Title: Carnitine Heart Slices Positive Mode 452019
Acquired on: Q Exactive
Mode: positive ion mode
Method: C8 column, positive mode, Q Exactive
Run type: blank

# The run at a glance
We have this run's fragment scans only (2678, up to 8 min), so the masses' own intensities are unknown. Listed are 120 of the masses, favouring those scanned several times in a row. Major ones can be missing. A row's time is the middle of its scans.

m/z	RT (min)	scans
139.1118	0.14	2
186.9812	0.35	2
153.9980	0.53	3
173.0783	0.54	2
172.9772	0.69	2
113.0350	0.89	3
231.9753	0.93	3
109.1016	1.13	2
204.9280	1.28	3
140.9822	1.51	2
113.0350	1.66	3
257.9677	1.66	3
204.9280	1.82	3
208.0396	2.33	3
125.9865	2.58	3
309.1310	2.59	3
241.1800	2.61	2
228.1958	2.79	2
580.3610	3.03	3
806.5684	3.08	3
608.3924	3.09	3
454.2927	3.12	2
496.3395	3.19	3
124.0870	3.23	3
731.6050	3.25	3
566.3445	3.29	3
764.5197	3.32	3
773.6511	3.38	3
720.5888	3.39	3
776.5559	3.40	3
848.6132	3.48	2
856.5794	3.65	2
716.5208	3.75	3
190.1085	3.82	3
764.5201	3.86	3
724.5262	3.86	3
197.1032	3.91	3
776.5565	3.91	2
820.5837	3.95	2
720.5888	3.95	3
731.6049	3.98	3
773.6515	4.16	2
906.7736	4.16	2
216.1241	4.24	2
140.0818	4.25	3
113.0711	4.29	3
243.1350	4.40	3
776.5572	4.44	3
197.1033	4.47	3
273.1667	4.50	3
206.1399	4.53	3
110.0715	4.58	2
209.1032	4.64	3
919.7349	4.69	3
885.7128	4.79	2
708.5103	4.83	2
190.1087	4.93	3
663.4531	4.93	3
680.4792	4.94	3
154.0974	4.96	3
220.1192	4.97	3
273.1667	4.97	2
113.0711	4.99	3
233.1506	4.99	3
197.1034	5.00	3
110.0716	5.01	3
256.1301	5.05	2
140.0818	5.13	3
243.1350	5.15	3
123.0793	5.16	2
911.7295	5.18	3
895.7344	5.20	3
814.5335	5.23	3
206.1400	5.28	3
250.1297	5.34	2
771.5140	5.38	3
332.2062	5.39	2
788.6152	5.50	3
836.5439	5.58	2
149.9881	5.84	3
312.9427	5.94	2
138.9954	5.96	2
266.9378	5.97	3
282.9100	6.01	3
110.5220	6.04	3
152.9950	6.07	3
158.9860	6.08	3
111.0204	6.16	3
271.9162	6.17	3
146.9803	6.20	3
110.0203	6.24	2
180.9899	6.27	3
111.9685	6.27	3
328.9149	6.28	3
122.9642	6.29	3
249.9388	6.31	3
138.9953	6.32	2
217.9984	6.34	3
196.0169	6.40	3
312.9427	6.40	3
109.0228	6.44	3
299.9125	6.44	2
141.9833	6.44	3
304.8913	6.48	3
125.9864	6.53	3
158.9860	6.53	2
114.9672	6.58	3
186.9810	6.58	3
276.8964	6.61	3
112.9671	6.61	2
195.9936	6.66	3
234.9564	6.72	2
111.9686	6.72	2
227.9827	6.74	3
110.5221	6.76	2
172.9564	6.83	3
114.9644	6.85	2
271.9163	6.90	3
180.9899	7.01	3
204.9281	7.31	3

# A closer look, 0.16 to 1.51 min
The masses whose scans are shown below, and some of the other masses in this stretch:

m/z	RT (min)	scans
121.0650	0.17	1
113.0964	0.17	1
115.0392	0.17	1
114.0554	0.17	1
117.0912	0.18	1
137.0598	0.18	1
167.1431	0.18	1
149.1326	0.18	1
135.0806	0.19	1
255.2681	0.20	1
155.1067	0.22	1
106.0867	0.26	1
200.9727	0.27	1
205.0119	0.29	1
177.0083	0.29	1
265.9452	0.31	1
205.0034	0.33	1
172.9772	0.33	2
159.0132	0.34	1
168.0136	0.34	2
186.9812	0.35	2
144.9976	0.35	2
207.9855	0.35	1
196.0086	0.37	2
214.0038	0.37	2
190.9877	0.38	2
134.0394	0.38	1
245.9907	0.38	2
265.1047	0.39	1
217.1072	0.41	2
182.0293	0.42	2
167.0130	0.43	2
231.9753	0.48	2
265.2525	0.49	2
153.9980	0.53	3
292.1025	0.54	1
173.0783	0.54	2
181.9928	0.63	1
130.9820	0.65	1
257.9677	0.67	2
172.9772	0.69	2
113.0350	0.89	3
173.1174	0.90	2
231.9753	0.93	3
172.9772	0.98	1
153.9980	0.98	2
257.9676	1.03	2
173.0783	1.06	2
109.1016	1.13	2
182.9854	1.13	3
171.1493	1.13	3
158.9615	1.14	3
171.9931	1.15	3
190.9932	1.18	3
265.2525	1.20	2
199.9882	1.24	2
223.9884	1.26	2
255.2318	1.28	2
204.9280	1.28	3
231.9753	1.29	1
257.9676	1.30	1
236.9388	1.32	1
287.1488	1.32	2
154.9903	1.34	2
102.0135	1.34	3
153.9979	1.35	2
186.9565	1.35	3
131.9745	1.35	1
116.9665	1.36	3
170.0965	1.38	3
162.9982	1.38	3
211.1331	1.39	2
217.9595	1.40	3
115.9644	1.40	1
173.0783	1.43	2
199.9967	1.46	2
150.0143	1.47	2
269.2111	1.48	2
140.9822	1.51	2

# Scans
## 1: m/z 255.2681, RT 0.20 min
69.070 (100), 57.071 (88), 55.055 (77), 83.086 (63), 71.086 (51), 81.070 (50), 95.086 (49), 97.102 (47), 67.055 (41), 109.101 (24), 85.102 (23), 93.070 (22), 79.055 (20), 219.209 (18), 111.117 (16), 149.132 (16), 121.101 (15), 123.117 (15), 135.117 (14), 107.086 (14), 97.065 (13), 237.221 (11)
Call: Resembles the [M+H]+ spectrum of FA 18:1 (m/z 283.2632); the precursor differs by -CO. Formula C17H34O, [M+H]+. The formula is firmer than the structure.
Peaks:
- m/z 123.117 C9H15+
- m/z 111.117 C8H15+
- m/z 109.101 C8H13+
- m/z 97.102 C7H13+
- m/z 95.086 C7H11+
- m/z 85.102 C6H13+
- m/z 83.086 C6H11+
- m/z 81.070 C6H9+
- m/z 71.086 C5H11+
- m/z 69.070 C5H9+
- m/z 67.055 C5H7+
- m/z 57.071 C4H9+
- m/z 55.055 C4H7+

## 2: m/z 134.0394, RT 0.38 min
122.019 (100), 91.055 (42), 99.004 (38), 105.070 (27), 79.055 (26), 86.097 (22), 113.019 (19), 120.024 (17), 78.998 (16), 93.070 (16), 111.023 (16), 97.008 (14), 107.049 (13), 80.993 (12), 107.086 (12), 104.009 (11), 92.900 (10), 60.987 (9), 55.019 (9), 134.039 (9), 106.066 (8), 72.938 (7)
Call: Losses from the precursor: H2O + NH3 to 99.004. Fragments with one fitting formula: 55.019 C3H3O+.

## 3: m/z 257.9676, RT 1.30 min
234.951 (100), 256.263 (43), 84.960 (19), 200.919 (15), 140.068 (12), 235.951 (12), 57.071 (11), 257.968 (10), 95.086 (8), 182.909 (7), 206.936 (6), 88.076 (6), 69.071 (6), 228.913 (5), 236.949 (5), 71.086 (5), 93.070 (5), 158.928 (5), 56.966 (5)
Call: Fragments with one fitting formula: 57.071 C4H9+.

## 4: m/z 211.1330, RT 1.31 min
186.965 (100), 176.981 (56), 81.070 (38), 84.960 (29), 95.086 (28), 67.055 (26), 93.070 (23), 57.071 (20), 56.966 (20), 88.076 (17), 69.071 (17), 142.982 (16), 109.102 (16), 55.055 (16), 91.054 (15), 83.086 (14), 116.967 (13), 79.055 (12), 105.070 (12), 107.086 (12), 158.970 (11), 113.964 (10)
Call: Tentative composition C12H19O3+. Much of the strong signal is not assigned to this ion.

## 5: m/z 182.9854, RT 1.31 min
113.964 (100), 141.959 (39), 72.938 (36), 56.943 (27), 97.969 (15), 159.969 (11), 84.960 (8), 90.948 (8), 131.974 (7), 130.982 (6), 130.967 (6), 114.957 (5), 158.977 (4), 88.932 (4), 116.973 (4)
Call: Likely inorganic or metal-containing ion.

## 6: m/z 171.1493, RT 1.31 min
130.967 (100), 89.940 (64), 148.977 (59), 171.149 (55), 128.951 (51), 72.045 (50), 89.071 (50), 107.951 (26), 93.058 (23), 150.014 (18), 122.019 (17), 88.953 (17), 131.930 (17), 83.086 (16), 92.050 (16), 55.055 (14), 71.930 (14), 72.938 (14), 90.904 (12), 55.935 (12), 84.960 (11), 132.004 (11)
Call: Tentative composition C9H19N2O+. A better scan would help confirm this. Much of the strong signal is not assigned to this ion.

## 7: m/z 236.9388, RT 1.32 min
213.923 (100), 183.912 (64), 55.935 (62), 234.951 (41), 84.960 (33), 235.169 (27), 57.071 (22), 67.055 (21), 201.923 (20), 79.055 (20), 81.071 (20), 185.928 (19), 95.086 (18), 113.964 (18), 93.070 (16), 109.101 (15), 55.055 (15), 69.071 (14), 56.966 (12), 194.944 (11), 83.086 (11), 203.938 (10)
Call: Likely inorganic or metal-containing ion. A better scan would help confirm this.

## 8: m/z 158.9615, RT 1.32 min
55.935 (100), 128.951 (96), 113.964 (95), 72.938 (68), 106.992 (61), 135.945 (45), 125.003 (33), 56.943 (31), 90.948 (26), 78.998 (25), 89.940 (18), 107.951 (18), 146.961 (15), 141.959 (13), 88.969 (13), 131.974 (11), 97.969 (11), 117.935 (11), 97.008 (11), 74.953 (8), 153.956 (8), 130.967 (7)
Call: Likely salt cluster ion.

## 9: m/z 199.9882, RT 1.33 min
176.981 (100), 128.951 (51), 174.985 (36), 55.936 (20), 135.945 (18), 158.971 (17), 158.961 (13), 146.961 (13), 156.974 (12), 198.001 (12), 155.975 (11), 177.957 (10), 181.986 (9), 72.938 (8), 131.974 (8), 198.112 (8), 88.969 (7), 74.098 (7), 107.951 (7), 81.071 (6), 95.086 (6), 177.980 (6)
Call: Likely inorganic or metal-containing ion.

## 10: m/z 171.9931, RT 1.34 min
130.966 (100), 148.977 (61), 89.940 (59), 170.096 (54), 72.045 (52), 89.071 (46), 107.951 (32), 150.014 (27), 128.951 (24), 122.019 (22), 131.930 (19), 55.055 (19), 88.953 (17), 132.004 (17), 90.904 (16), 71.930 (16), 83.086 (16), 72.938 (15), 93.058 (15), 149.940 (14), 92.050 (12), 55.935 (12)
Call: Likely inorganic or metal-containing ion. A better scan would help confirm this.

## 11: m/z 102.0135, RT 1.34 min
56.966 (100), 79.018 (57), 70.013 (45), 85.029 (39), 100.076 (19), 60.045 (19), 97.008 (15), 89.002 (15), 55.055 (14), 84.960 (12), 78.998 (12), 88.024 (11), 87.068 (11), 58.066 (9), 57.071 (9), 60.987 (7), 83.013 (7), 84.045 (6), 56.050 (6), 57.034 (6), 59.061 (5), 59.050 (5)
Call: Fragments with one fitting formula: 57.034 C3H5O+.

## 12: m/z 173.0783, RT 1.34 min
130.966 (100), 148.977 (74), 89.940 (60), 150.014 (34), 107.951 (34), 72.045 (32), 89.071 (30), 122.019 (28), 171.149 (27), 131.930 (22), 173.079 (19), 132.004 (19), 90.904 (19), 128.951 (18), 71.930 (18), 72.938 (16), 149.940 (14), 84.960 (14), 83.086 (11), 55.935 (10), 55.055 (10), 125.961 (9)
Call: Tentative composition C6H14NaO4+. The call may need more than this one scan. Much of the strong signal is not assigned to this ion.

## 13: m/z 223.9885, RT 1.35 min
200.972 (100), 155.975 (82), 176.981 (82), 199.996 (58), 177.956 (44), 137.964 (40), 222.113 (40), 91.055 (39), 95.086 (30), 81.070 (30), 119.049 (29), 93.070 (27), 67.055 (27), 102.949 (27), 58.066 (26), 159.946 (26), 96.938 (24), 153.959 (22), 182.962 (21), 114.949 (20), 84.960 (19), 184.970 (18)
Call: Likely inorganic or metal-containing ion. A better scan would help confirm this.

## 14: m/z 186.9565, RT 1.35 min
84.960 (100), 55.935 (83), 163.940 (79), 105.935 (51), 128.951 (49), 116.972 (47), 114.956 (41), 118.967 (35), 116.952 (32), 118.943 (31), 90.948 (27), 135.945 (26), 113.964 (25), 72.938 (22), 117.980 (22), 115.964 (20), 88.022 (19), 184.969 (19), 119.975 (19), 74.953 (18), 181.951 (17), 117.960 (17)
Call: Likely inorganic or metal-containing ion.

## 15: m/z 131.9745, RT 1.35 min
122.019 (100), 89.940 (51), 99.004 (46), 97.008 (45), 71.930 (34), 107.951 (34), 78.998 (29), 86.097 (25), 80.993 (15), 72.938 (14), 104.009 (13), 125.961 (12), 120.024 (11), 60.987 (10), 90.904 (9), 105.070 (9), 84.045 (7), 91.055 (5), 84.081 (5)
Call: Unassigned.

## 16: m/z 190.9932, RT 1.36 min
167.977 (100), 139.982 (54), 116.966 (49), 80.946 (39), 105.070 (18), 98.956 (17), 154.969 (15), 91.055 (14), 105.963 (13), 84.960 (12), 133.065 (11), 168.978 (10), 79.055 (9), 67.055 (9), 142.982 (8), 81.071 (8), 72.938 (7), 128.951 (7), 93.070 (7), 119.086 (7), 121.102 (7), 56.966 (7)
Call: Likely inorganic or metal-containing ion.

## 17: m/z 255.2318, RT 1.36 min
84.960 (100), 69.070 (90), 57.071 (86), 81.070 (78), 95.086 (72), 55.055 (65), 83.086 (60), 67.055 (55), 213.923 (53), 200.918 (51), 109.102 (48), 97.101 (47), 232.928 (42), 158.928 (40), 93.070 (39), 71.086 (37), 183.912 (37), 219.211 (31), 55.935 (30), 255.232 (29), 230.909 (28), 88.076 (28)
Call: Ion formula C16H31O2+; adduct and structure open.
Peaks:
- m/z 255.232 C16H31O2+ (precursor)
- m/z 219.211 C16H27+ (2 H2O lost)
- m/z 109.102 C8H13+
- m/z 97.101 C7H13+
- m/z 95.086 C7H11+
- m/z 93.070 C7H9+
- m/z 83.086 C6H11+
- m/z 81.070 C6H9+
- m/z 71.086 C5H11+
- m/z 69.070 C5H9+
- m/z 67.055 C5H7+
- m/z 57.071 C4H9+
- m/z 55.055 C4H7+

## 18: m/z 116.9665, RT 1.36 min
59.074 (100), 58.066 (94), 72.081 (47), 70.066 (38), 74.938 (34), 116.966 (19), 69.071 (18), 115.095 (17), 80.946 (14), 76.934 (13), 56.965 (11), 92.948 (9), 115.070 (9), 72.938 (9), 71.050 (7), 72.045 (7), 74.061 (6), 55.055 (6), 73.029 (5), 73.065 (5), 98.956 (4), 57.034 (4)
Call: Losses from the precursor: 2 H2O to 80.946.

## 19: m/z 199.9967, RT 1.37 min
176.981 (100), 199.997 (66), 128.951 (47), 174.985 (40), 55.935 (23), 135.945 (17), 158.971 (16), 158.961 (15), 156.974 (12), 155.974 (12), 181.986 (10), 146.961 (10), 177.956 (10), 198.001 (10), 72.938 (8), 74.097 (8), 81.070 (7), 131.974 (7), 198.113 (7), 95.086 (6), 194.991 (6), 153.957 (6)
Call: Likely inorganic or metal-containing ion.

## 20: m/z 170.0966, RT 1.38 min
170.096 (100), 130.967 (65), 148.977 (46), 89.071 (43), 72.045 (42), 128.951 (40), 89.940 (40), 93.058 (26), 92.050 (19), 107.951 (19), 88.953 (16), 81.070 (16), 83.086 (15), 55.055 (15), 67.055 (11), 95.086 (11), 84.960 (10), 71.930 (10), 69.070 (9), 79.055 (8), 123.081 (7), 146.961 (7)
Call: Tentative composition C12H12N+. Much of the strong signal is not assigned to this ion.

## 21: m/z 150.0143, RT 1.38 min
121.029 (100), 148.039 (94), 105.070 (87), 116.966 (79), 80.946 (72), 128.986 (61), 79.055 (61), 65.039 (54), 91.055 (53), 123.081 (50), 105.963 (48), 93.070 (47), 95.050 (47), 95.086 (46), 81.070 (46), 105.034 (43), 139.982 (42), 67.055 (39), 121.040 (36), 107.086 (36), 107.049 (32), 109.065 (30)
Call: No confident match or formula.

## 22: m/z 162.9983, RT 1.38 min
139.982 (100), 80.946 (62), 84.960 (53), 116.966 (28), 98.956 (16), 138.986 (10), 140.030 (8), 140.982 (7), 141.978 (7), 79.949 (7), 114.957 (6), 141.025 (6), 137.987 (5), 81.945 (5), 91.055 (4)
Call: Likely inorganic or metal-containing ion.

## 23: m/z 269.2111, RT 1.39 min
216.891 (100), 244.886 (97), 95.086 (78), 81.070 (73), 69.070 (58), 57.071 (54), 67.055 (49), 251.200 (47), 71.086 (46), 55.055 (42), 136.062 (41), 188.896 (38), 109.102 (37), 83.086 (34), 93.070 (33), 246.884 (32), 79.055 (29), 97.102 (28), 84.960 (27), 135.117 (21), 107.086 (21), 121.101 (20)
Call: Ion formula C16H29O3+; adduct and structure open.
Peaks:
- m/z 135.117 C10H15+
- m/z 121.101 C9H13+
- m/z 109.102 C8H13+
- m/z 107.086 C8H11+
- m/z 97.102 C7H13+
- m/z 95.086 C7H11+
- m/z 93.070 C7H9+
- m/z 83.086 C6H11+
- m/z 81.070 C6H9+
- m/z 79.055 C6H7+
- m/z 71.086 C5H11+
- m/z 69.070 C5H9+
- m/z 67.055 C5H7+
- m/z 57.071 C4H9+
- m/z 55.055 C4H7+

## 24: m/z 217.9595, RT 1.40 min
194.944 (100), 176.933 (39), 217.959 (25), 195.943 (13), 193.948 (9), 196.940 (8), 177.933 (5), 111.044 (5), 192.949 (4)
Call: Likely inorganic or metal-containing ion.

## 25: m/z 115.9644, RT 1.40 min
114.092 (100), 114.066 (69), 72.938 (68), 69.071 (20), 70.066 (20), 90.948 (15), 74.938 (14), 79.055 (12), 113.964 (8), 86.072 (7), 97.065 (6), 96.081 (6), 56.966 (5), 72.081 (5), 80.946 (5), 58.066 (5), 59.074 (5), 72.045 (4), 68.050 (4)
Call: Unknown.

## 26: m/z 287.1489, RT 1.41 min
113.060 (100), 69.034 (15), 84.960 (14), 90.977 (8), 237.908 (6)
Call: [M+H]+ of C14H22O6; best candidate, uncertain: C=C(C)C(=O)OCCOCCOCCOC(=O)C(=C)C.
Peaks:
- m/z 113.060 C6H9O2+
- m/z 69.034 C4H5O+
Chance of each structure for C14H22O6 [M+H]+:
- 0.70 C=C(C)C(=O)OCCOCCOCCOC(=O)C(=C)C
- 0.30 something else

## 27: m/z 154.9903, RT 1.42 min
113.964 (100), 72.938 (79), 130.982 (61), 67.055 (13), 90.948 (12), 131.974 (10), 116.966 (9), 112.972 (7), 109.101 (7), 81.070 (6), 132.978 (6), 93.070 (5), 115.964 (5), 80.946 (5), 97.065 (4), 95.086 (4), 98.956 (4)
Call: Likely iron adduct ion: FeC4H7N2O+. A better scan would help confirm this.

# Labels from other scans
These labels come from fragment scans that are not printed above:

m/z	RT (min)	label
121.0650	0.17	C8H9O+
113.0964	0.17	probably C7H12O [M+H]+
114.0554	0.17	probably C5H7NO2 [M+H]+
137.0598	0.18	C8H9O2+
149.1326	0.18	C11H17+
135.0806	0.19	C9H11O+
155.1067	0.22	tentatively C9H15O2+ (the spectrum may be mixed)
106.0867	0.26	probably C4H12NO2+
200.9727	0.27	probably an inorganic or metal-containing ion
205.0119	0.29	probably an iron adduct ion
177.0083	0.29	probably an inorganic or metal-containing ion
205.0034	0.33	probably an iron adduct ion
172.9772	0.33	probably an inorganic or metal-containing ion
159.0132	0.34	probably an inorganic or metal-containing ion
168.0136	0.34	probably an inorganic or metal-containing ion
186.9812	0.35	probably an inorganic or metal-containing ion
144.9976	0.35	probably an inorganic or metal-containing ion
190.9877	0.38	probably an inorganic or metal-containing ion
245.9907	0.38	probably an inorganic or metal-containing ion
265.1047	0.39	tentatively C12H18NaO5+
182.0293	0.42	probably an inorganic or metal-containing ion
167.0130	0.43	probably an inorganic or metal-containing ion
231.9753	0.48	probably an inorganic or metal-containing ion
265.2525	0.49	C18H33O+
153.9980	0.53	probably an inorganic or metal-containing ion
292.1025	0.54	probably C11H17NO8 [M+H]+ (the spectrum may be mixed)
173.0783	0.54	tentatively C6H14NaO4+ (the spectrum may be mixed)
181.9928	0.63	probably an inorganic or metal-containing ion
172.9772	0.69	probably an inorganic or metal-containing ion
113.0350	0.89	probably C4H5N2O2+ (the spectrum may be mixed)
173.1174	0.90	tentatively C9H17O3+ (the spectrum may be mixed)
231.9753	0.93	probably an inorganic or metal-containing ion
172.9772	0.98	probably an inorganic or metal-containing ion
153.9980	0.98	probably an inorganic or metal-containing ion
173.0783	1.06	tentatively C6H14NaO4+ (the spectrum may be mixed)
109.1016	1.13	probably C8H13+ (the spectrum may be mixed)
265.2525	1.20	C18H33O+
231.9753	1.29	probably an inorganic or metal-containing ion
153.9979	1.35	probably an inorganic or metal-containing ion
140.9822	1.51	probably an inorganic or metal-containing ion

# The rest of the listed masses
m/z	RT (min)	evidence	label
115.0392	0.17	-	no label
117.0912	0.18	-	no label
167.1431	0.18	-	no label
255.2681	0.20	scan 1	probably C17H34O [M+H]+
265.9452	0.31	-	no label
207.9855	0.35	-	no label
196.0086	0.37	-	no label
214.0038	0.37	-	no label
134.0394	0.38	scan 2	no label
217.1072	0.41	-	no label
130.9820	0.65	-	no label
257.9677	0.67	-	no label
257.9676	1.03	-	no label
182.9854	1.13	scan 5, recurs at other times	probably an inorganic or metal-containing ion (perhaps background, or a peak's tail)
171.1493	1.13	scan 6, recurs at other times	tentatively C9H19N2O+ (the spectrum may be mixed) (perhaps background, or a peak's tail)
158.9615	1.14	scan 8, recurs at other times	probably a salt cluster ion (perhaps background, or a peak's tail)
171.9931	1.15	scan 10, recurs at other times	probably an inorganic or metal-containing ion (perhaps background, or a peak's tail)
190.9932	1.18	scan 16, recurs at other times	probably an inorganic or metal-containing ion (perhaps background, or a peak's tail)
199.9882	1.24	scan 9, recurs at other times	probably an inorganic or metal-containing ion (perhaps background, or a peak's tail)
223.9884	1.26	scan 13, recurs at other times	probably an inorganic or metal-containing ion (perhaps background, or a peak's tail)
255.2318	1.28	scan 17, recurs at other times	C16H31O2+ (perhaps background, or a peak's tail)
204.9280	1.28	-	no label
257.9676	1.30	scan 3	no label
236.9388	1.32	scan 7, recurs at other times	probably an inorganic or metal-containing ion (perhaps background, or a peak's tail)
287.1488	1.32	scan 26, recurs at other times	tentatively C=C(C)C(=O)OCCOCCOCCOC(=O)C(=C)C, C14H22O6 [M+H]+, usually a lab contaminant (perhaps background, or a peak's tail)
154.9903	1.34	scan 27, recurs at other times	probably an iron adduct ion (perhaps background, or a peak's tail)
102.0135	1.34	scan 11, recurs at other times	no label (perhaps background, or a peak's tail)
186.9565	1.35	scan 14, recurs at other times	probably an inorganic or metal-containing ion (perhaps background, or a peak's tail)
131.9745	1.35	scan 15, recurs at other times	no label (perhaps background, or a peak's tail)
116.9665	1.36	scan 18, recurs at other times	no label (perhaps background, or a peak's tail)
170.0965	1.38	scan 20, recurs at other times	tentatively C12H12N+ (the spectrum may be mixed) (perhaps background, or a peak's tail)
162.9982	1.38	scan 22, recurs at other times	probably an inorganic or metal-containing ion (perhaps background, or a peak's tail)
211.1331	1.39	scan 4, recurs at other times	tentatively C12H19O3+ (the spectrum may be mixed) (perhaps background, or a peak's tail)
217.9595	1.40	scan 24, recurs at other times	probably an inorganic or metal-containing ion (perhaps background, or a peak's tail)
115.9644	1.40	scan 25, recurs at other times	no label (perhaps background, or a peak's tail)
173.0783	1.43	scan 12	tentatively C6H14NaO4+ (the spectrum may be mixed)
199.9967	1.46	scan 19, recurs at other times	probably an inorganic or metal-containing ion (perhaps background, or a peak's tail)
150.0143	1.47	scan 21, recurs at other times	no label (perhaps background, or a peak's tail)
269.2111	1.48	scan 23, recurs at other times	C16H29O3+ (perhaps background, or a peak's tail)